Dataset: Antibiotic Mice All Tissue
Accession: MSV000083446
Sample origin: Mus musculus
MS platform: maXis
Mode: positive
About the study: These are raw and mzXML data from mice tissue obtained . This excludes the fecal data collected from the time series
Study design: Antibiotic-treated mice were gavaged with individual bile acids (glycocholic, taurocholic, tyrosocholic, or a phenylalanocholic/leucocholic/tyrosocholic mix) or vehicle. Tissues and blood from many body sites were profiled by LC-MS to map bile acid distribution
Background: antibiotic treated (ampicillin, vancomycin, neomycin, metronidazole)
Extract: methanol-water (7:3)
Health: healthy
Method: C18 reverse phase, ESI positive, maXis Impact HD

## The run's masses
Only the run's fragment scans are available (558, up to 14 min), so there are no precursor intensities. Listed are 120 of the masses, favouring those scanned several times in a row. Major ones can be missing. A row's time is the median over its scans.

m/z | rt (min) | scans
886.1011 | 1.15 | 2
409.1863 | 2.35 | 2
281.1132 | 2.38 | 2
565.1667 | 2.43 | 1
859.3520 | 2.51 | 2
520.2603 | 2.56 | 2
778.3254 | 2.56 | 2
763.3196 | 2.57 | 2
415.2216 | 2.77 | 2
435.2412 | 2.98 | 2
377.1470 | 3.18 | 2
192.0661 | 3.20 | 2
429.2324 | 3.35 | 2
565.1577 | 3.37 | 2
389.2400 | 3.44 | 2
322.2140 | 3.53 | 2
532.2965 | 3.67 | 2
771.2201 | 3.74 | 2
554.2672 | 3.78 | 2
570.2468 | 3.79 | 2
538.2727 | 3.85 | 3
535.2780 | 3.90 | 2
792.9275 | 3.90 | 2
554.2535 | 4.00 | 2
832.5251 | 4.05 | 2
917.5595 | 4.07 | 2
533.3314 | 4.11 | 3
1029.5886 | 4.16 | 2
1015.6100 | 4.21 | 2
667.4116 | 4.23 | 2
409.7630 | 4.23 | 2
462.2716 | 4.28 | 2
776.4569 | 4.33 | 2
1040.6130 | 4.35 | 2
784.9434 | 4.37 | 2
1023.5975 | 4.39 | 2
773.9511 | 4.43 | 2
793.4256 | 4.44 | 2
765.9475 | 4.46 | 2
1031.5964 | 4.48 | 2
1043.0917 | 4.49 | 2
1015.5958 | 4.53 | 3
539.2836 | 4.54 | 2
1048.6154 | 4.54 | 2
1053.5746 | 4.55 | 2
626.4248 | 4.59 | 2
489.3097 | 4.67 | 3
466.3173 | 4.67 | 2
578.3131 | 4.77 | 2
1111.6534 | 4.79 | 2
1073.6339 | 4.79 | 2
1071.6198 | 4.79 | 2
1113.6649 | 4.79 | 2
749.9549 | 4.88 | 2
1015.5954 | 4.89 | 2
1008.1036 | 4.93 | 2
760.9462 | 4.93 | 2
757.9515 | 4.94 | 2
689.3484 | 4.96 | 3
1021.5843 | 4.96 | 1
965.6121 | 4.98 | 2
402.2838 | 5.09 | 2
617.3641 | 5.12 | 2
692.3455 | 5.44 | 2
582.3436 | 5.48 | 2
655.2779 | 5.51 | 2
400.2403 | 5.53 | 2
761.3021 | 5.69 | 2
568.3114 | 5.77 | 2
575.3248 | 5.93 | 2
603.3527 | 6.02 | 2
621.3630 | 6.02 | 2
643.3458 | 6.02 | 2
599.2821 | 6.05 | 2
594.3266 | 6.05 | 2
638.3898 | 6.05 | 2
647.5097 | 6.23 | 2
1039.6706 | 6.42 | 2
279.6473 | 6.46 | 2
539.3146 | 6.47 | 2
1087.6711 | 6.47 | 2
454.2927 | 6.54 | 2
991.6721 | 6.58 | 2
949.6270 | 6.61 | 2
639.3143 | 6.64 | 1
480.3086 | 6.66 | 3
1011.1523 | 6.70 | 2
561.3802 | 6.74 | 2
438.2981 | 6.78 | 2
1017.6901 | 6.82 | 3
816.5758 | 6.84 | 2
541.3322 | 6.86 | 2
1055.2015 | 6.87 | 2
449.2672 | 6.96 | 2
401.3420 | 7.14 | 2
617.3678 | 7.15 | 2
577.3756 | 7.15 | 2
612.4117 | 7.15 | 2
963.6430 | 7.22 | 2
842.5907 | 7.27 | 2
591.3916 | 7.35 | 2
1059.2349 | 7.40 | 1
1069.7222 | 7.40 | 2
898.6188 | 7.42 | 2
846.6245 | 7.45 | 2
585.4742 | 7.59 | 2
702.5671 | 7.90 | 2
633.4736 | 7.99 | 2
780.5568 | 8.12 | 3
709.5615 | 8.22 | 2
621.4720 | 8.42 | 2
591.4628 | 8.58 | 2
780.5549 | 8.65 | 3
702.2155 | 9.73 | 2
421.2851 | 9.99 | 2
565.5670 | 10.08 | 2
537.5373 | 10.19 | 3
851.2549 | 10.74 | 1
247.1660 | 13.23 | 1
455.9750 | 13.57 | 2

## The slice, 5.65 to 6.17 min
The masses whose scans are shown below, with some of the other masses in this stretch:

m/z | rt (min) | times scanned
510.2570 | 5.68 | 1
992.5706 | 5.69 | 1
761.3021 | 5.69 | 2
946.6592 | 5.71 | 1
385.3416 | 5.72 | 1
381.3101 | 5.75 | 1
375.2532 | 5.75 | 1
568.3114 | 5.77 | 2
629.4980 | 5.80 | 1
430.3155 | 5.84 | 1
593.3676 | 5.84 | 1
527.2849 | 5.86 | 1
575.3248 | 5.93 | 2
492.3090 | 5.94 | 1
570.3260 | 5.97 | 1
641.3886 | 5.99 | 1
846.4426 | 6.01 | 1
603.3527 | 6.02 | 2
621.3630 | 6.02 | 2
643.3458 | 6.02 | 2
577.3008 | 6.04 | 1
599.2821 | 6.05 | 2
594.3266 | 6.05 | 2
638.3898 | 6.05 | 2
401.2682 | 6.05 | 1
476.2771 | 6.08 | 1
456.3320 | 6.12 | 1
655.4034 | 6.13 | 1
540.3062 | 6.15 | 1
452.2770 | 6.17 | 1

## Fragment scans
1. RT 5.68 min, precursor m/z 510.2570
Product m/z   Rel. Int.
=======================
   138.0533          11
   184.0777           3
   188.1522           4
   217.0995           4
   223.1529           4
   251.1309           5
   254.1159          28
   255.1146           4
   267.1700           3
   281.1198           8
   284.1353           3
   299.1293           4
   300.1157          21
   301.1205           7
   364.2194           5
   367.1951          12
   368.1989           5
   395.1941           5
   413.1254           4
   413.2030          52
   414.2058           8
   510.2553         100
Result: Best ion formula, uncertain: C26H37N3NaO6+. This ion alone may not settle the call. (p = 0.63).
Assigned peaks: m/z 510.2553 C26H37N3NaO6+ (precursor); m/z 413.2030 C21H30N2NaO5+ (C5H7NO lost); m/z 367.1951 C23H27O4+; m/z 364.2194 C17H31N3NaO4+; m/z 300.1157 C10H19N3NaO6+; m/z 299.1293 C18H19O4+; m/z 281.1198 C18H17O3+; m/z 184.0777 C12H10NO+; m/z 138.0533 C5H9NNaO2+

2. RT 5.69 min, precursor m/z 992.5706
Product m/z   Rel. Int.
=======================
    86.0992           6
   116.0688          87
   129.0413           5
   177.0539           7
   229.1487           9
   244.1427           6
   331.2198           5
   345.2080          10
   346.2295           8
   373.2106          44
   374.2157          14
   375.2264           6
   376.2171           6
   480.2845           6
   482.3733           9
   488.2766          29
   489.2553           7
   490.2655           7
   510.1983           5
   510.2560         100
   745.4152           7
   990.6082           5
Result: C52H78N7O12+; most likely C26H37N3O6 as [2M+NH4]+. No structure assigned. This ion alone may not settle the call. (p = 0.80).
Assigned peaks: m/z 346.2295 C23H28N3+; m/z 331.2198 C23H27N2+

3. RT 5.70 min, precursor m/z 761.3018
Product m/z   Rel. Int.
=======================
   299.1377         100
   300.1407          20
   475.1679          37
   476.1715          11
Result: Tentatively Bilirubin glucuronide, C=CC1=C(C)C(=Cc2[nH]c(Cc3[nH]c(C=C4NC(=O)C(C)=C4C=C)c(C)c3CCC(=O)O)c(CCC(=O)OC3OC(C(=O)O)C(O)C(O)C3O)c2C)NC1=O or a related isomer (C39H44N4O12, [M+H]+). (p = 0.53). Class: Tetrapyrroles and derivatives.
Candidates for C39H44N4O12 [M+H]+, with the chance of each: Bilirubin glucuronide, C=CC1=C(C)C(=Cc2[nH]c(Cc3[nH]c(C=C4NC(=O)C(C)=C4C=C)c(C)c3CCC(=O)O)c(CCC(=O)OC3OC(C(=O)O)C(O)C(O)C3O)c2C)NC1=O: 0.23; mono(glucosyluronic acid)bilirubin, C=CC1=C(C)C(=Cc2[nH]c(Cc3[nH]c(C=C4NC(=O)C(C)=C4C=C)c(C)c3CCC(=O)OC3OC(C(=O)O)C(O)C(O)C3O)c(CCC(=O)O)c2C)NC1=O: 0.21; C=CC1=C(C)C(=Cc2[nH]c(Cc3[nH]c(C=C4NC(=O)C(C)=C4C=C)c(C)c3CCC(=O)O)c(CCC(=O)OC3C(O)C(O)OC(C(=O)O)C3O)c2C)NC1=O: 0.03; C=CC1=C(C)C(=Cc2[nH]c(Cc3[nH]c(C=C4NC(=O)C(C)=C4C=C)c(C)c3CCC(=O)O)c(CCC(=O)OC3C(O)OC(C(=O)O)C(O)C3O)c2C)NC1=O: 0.03; something else: 0.50

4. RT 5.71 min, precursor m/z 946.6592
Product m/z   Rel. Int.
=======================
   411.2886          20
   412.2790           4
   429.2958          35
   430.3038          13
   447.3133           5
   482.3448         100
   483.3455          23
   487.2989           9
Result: C54H92NO12+; most likely C27H44O6 as [2M+NH4]+. No structure assigned. (p = 0.83). Class: Steroids and steroid derivatives. This ion alone may not settle the call.
Assigned peaks: m/z 487.2989 C36H39O+; m/z 447.3133 C27H43O5+; m/z 411.2886 C27H39O3+

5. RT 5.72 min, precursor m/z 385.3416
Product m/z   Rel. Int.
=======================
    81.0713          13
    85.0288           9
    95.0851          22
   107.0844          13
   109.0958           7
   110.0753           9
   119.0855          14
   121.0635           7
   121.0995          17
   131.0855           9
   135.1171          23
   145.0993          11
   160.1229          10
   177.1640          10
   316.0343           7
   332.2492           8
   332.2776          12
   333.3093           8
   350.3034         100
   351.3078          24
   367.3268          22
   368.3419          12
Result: Mass differences fit H2O + NH3 to 350.3034. Fragments with one fitting formula: 85.0288 C4H5O2+, 81.0713 C6H9+. Tentative formulas, best first: C22H45N2O3+, score 0.15.

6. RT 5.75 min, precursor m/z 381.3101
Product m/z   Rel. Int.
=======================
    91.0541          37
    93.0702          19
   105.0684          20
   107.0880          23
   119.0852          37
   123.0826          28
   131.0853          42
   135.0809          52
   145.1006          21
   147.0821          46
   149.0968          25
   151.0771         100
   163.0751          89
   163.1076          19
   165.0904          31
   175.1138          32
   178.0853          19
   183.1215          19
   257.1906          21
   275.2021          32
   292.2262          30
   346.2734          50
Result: Best ion formula, uncertain: C22H41N2O3+. (p = 0.55).
Assigned peaks: m/z 346.2734 C22H36NO2+ (H2O + NH3 lost); m/z 292.2262 C18H30NO2+ (C4H11NO lost); m/z 178.0853 C10H12NO2+; m/z 175.1138 C12H15O+; m/z 165.0904 C10H13O2+; m/z 163.1076 C6H15N2O3+; m/z 163.0751 C10H11O2+; m/z 151.0771 C9H11O2+; m/z 149.0968 C10H13O+; m/z 147.0821 C10H11O+; m/z 145.1006 C11H13+; m/z 135.0809 C9H11O+; m/z 131.0853 C10H11+; m/z 119.0852 C9H11+; m/z 93.0702 C7H9+; m/z 91.0541 C7H7+

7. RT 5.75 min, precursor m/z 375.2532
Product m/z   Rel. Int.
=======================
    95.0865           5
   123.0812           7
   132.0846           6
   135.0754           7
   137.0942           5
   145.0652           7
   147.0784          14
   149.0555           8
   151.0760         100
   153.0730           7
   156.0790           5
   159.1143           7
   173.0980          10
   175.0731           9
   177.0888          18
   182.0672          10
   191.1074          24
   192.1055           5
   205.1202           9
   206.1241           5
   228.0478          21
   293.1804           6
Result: Best ion formula, uncertain: C23H35O4+. (p = 0.54).
Assigned peaks: m/z 191.1074 C12H15O2+; m/z 173.0980 C12H13O+; m/z 151.0760 C9H11O2+; m/z 145.0652 C10H9O+; m/z 123.0812 C8H11O+; m/z 95.0865 C7H11+

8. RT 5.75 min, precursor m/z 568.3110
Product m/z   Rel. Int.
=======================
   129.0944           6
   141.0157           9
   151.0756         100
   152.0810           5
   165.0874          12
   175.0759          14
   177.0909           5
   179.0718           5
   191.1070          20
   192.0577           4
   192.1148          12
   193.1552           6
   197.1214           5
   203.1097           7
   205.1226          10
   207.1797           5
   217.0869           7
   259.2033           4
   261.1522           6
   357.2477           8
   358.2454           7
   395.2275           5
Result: C29H46NO10+; most likely C29H42O10 as [M+NH4]+. No structure assigned. A better scan would help confirm this. (p = 0.75).
Assigned peaks: m/z 395.2275 C18H35O9+; m/z 217.0869 C13H13O3+; m/z 205.1226 C13H17O2+; m/z 191.1070 C12H15O2+; m/z 179.0718 C10H11O3+; m/z 177.0909 C11H13O2+; m/z 175.0759 C11H11O2+; m/z 151.0756 C9H11O2+

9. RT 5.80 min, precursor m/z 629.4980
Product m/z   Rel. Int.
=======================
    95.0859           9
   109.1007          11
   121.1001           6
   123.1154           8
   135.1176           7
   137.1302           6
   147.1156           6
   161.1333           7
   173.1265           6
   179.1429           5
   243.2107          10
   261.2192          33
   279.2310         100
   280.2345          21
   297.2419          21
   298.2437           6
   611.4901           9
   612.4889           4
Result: Best ion formula, uncertain: C36H69O8+. The call may need more than this one scan. (p = 0.62).
Assigned peaks: m/z 611.4901 C36H67O7+ (H2O lost); m/z 297.2419 C18H33O3+; m/z 279.2310 C18H31O2+; m/z 243.2107 C18H27+; m/z 179.1429 C12H19O+; m/z 161.1333 C12H17+; m/z 135.1176 C10H15+; m/z 121.1001 C9H13+; m/z 109.1007 C8H13+; m/z 95.0859 C7H11+

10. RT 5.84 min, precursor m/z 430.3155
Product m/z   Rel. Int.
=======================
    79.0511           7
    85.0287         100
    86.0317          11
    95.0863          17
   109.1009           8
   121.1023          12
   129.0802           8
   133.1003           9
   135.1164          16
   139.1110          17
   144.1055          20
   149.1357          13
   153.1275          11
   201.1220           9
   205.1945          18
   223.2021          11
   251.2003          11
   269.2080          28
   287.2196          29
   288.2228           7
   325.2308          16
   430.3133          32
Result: Ion formula C23H44NO6+; adduct and structure open. A better scan would help confirm this. (p = 0.93).
Assigned peaks: m/z 430.3133 C23H44NO6+ (precursor); m/z 251.2003 C16H27O2+; m/z 205.1945 C15H25+; m/z 153.1275 C10H17O+; m/z 139.1110 C9H15O+; m/z 135.1164 C10H15+; m/z 133.1003 C10H13+; m/z 121.1023 C9H13+; m/z 109.1009 C8H13+; m/z 95.0863 C7H11+; m/z 85.0287 C4H5O2+

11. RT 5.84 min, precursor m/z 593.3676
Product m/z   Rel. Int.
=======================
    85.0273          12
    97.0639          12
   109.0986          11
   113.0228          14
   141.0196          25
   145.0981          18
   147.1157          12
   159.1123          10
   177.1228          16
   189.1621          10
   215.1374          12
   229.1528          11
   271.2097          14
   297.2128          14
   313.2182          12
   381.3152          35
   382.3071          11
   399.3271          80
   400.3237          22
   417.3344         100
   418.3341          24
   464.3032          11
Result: Best ion formula, uncertain: C33H53O9+. (p = 0.54).
Assigned peaks: m/z 417.3344 C27H45O3+; m/z 399.3271 C27H43O2+; m/z 381.3152 C27H41O+; m/z 313.2182 C21H29O2+; m/z 141.0196 C6H5O4+; m/z 113.0228 C5H5O3+; m/z 97.0639 C6H9O+; m/z 85.0273 C4H5O2+

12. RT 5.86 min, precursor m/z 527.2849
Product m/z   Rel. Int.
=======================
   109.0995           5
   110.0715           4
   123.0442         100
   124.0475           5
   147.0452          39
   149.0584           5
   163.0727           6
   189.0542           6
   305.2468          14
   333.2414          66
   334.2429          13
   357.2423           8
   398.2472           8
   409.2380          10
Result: C27H43O10+; most likely C27H42O10 as [M+H]+. No structure assigned. (p = 0.84).
Assigned peaks: m/z 409.2380 C26H33O4+; m/z 357.2423 C23H33O3+; m/z 333.2414 C21H33O3+; m/z 305.2468 C20H33O2+; m/z 189.0542 C11H9O3+; m/z 147.0452 C9H7O2+; m/z 123.0442 C7H7O2+
Candidates for C27H42O10 [M+H]+, with the chance of each: O=C(O)CCCCCCCCCCCCCCc1cc(O)cc(OC2OC(C(=O)O)C(O)C(O)C2O)c1 (in silico): 0.15; something else: 0.85

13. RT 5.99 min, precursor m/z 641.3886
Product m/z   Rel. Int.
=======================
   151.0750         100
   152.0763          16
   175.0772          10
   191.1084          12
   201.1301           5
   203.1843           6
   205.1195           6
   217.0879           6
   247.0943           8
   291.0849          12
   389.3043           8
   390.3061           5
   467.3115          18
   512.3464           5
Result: C34H57O11+; most likely C34H56O11 as [M+H]+. No structure assigned. (p = 0.76).
Assigned peaks: m/z 389.3043 C25H41O3+; m/z 291.0849 C15H15O6+; m/z 217.0879 C13H13O3+; m/z 191.1084 C12H15O2+; m/z 175.0772 C11H11O2+; m/z 151.0750 C9H11O2+

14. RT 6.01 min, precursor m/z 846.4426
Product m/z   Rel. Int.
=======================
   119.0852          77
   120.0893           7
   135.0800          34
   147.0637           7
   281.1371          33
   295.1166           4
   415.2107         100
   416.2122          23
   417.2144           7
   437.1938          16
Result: Best ion formula, uncertain: C48H64NO12+. This ion alone may not settle the call. (p = 0.74).
Assigned peaks: m/z 295.1166 C15H19O6+; m/z 281.1371 C15H21O5+; m/z 135.0800 C9H11O+; m/z 119.0852 C9H11+

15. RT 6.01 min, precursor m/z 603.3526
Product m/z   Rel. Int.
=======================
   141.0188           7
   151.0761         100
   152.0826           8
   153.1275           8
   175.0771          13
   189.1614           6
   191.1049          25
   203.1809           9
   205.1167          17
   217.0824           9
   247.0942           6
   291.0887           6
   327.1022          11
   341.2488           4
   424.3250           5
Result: Best ion formula, uncertain: C34H51O9+. A better scan would help confirm this. (p = 0.87).
Assigned peaks: m/z 341.2488 C23H33O2+; m/z 327.1022 C22H15O3+; m/z 291.0887 C15H15O6+; m/z 203.1809 C15H23+; m/z 175.0771 C11H11O2+; m/z 153.1275 C10H17O+; m/z 151.0761 C9H11O2+; m/z 141.0188 C6H5O4+

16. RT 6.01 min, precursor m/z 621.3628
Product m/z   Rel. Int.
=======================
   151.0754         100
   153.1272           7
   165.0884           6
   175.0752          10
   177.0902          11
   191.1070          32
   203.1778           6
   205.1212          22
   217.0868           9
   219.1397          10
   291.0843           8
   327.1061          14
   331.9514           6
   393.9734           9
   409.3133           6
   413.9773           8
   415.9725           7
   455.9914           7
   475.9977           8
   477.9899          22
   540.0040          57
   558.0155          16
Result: C34H53O10+; most likely C34H52O10 as [M+H]+. No structure assigned. (p = 0.76). Class: Prenol lipids.
Assigned peaks: m/z 327.1061 C15H19O8+; m/z 219.1397 C14H19O2+; m/z 217.0868 C13H13O3+; m/z 205.1212 C13H17O2+; m/z 191.1070 C12H15O2+; m/z 177.0902 C11H13O2+; m/z 175.0752 C11H11O2+; m/z 153.1272 C10H17O+; m/z 151.0754 C9H11O2+

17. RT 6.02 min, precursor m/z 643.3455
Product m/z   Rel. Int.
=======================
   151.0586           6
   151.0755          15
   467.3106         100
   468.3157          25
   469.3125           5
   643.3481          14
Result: Comes out with scan 16, and the two masses fit one molecule, C34H52O10, as [M+H]+ there and [M+Na]+ here. So this ion is probably C34H52NaO10+.
Assigned peaks: m/z 643.3481 C34H52NaO10+ (precursor); m/z 467.3106 C28H44NaO4+; m/z 151.0755 C9H11O2+

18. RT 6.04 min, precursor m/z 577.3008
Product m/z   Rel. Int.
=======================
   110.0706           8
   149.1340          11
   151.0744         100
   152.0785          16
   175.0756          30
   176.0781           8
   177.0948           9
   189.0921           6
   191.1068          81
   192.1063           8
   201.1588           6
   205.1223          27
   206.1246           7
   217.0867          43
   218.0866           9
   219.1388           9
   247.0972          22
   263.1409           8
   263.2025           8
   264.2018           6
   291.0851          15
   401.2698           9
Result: Best ion formula, uncertain: C31H45O10+. (p = 0.63).
Assigned peaks: m/z 401.2698 C25H37O4+; m/z 291.0851 C15H15O6+; m/z 263.2025 C17H27O2+; m/z 247.0972 C14H15O4+; m/z 219.1388 C14H19O2+; m/z 217.0867 C13H13O3+; m/z 205.1223 C13H17O2+; m/z 191.1068 C12H15O2+; m/z 189.0921 C12H13O2+; m/z 175.0756 C11H11O2+; m/z 151.0744 C9H11O2+; m/z 149.1340 C11H17+

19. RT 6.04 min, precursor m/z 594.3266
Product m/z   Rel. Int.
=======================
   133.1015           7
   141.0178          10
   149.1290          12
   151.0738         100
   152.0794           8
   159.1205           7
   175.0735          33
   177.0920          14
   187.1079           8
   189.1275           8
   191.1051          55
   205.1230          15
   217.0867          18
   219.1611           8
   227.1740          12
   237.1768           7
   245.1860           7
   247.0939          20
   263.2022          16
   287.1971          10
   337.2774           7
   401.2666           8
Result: Best ion formula, uncertain: C31H48NO10+. This ion alone may not settle the call. Some main peaks are unassigned, so the spectrum may be mixed.

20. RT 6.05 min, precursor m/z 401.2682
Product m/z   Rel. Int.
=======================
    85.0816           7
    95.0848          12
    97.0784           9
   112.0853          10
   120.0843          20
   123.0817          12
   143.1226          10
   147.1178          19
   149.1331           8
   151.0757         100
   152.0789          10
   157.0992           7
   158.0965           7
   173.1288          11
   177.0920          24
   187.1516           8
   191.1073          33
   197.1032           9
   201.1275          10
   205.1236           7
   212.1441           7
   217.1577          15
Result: Best ion formula, uncertain: C25H37O4+. (p = 0.54).
Assigned peaks: m/z 217.1577 C15H21O+; m/z 205.1236 C13H17O2+; m/z 201.1275 C14H17O+; m/z 191.1073 C12H15O2+; m/z 177.0920 C11H13O2+; m/z 151.0757 C9H11O2+; m/z 149.1331 C11H17+; m/z 147.1178 C11H15+; m/z 123.0817 C8H11O+; m/z 95.0848 C7H11+
Candidates for C25H36O4 [M+H]+, with the chance of each: 11'-carboxy-gamma-tocotrienol, CC(=CCCC1(C)CCc2cc(O)c(C)c(C)c2O1)CCC=C(C)CCC(=O)O: 0.34; something else: 0.66

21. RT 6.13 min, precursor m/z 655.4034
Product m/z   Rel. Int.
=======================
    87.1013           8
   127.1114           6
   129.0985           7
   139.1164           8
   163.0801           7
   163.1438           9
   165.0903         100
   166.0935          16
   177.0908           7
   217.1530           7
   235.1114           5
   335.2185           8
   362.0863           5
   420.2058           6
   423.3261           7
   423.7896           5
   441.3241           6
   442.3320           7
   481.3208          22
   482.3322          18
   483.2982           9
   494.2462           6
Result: Best ion formula, uncertain: C35H59O11+. A better scan would help confirm this. (p = 0.76).
Assigned peaks: m/z 483.2982 C26H43O8+; m/z 481.3208 C27H45O7+; m/z 441.3241 C25H45O6+; m/z 235.1114 C17H15O+; m/z 177.0908 C11H13O2+; m/z 165.0903 C10H13O2+; m/z 127.1114 C8H15O+
Candidates for C35H58O11 [M+H]+, with the chance of each: CCC1(C2OC(C(O)C(C)CC(C)C(=O)O)CC2C)CCC(C2(C)CCC3(CC(=O)C(C)C(C(C)C(OC)C(C)C(=O)O)O3)O2)O1: 0.10; something else: 0.90

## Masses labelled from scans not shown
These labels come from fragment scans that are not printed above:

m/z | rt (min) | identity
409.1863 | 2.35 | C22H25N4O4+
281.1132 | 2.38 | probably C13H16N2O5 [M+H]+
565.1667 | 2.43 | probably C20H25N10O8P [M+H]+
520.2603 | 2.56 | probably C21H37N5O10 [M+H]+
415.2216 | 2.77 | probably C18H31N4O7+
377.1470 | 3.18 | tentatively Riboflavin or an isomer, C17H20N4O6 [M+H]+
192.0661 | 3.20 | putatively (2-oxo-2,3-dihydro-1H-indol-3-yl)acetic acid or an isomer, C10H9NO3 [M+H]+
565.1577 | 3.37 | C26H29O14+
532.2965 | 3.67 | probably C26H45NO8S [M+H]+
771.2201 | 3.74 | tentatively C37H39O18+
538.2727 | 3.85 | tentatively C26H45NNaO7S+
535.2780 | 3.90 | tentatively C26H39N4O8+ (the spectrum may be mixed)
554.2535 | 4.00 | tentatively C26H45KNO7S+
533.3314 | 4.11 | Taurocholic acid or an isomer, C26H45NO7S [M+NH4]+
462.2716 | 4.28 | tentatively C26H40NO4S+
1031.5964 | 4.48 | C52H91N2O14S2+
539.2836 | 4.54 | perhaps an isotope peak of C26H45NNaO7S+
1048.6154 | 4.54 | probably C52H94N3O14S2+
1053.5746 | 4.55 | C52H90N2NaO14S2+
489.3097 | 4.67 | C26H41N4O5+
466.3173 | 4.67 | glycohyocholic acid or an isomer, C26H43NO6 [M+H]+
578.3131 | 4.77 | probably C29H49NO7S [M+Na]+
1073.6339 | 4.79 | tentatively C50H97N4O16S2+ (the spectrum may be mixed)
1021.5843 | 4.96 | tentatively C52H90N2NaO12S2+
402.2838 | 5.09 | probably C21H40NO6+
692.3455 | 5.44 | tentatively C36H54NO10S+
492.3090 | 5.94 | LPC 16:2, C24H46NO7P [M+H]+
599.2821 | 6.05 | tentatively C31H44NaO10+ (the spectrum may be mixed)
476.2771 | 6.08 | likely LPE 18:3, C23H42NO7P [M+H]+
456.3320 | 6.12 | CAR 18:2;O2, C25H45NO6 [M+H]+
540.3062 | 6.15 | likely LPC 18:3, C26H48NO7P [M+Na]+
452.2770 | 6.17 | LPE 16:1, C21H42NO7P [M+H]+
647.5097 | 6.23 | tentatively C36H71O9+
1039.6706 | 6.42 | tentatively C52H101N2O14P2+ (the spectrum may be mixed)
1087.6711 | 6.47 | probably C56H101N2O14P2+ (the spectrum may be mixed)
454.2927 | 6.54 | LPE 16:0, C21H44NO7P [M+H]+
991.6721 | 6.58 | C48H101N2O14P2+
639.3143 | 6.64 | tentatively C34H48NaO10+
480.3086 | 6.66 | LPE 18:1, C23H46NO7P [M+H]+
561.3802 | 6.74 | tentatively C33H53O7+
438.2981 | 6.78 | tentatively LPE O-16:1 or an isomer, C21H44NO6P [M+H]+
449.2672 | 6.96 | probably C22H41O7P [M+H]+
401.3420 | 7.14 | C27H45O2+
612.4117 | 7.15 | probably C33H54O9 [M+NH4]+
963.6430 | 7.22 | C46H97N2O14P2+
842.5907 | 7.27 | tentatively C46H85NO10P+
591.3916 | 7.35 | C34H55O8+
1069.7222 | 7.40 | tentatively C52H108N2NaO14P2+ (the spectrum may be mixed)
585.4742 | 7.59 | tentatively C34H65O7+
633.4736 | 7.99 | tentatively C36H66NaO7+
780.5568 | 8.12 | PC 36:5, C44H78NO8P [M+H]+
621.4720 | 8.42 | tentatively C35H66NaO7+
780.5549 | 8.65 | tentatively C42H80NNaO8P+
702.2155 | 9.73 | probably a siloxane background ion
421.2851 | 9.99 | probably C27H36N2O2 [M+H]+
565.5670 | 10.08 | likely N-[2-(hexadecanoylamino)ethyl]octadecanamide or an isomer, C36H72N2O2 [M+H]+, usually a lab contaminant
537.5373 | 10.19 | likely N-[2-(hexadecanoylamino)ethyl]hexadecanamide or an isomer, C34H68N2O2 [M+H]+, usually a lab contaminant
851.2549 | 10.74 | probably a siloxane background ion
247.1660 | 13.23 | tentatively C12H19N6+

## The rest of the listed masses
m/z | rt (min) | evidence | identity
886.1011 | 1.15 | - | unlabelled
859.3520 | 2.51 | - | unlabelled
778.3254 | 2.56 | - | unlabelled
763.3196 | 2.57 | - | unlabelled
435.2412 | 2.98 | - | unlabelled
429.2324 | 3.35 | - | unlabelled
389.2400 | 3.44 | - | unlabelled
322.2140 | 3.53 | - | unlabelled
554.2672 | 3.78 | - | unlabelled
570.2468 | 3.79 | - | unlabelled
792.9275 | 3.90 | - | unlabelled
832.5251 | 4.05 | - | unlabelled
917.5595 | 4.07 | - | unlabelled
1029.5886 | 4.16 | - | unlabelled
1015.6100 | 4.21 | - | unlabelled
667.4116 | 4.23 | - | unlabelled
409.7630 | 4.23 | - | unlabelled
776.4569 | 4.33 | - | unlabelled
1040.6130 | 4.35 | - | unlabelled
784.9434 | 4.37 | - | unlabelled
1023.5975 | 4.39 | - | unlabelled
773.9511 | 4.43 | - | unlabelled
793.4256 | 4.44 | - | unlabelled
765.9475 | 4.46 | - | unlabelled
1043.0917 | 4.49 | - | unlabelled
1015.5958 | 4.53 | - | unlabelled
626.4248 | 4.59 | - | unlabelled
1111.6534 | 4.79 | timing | probably [2M+H]+ of the molecule that gives 578.3131 (C29H49NO7S)
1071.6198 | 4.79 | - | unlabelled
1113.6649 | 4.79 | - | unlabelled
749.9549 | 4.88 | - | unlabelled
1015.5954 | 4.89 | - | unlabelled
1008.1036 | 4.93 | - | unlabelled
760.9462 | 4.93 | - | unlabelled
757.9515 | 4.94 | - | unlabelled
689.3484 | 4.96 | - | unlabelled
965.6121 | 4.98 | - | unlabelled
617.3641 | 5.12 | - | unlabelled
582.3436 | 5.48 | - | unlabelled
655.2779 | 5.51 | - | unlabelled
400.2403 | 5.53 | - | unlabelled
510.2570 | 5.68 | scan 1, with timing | probably [M+Na]+ of the molecule that gives 992.5706 (C26H37N3O6)
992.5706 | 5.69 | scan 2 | probably C26H37N3O6 [2M+NH4]+
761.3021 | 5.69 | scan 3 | tentatively Bilirubin glucuronide or an isomer, C39H44N4O12 [M+H]+
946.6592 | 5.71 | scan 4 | probably C27H44O6 [2M+NH4]+
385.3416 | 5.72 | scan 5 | unlabelled
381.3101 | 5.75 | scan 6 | tentatively C22H41N2O3+
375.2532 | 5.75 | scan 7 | tentatively C23H35O4+
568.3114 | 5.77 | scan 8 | probably C29H42O10 [M+NH4]+
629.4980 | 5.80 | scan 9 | tentatively C36H69O8+
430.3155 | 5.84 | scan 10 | probably C23H44NO6+
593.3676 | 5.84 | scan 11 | tentatively C33H53O9+
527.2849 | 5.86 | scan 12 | probably C27H42O10 [M+H]+
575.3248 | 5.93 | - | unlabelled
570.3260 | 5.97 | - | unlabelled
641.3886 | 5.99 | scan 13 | probably C34H56O11 [M+H]+
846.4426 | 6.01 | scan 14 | tentatively C48H64NO12+
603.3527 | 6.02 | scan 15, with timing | probably [M+H-H2O]+ of the molecule that gives 621.3630 (C34H52O10)
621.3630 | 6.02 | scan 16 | probably C34H52O10 [M+H]+
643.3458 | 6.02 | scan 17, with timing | probably [M+Na]+ of the molecule that gives 621.3630 (C34H52O10)
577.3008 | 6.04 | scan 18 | tentatively C31H45O10+
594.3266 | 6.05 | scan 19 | tentatively C31H48NO10+ (the spectrum may be mixed)
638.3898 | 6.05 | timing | probably [M+NH4]+ of the molecule that gives 621.3630 (C34H52O10)
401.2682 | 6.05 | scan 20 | tentatively C25H37O4+
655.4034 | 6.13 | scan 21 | tentatively C35H59O11+
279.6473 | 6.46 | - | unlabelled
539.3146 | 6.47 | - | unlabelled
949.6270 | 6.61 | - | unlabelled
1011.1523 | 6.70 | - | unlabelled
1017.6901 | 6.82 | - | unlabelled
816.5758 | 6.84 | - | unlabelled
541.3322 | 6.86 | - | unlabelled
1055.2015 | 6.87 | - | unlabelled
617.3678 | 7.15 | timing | probably [M+Na]+ of the molecule that gives 612.4117 (C33H54O9)
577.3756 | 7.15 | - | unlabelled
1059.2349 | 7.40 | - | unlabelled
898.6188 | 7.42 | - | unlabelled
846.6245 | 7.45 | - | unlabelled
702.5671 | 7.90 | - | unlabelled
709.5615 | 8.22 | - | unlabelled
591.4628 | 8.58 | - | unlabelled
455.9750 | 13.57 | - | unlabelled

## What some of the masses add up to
- At 4.77 min, 2 masses probably come from one molecule, C29H49NO7S: 578.3131 [M+Na]+ and 1111.6534 [2M+H]+.
- At 5.69 min, 2 masses probably come from one molecule, C26H37N3O6: 992.5706 [2M+NH4]+ and 510.2570 [M+Na]+.
- At 6.02 min, 4 masses probably come from one molecule, C34H52O10: 621.3630 [M+H]+, 643.3458 [M+Na]+, 638.3898 [M+NH4]+ and 603.3527 [M+H-H2O]+.
- At 7.15 min, 2 masses probably come from one molecule, C33H54O9: 612.4117 [M+NH4]+ and 617.3678 [M+Na]+.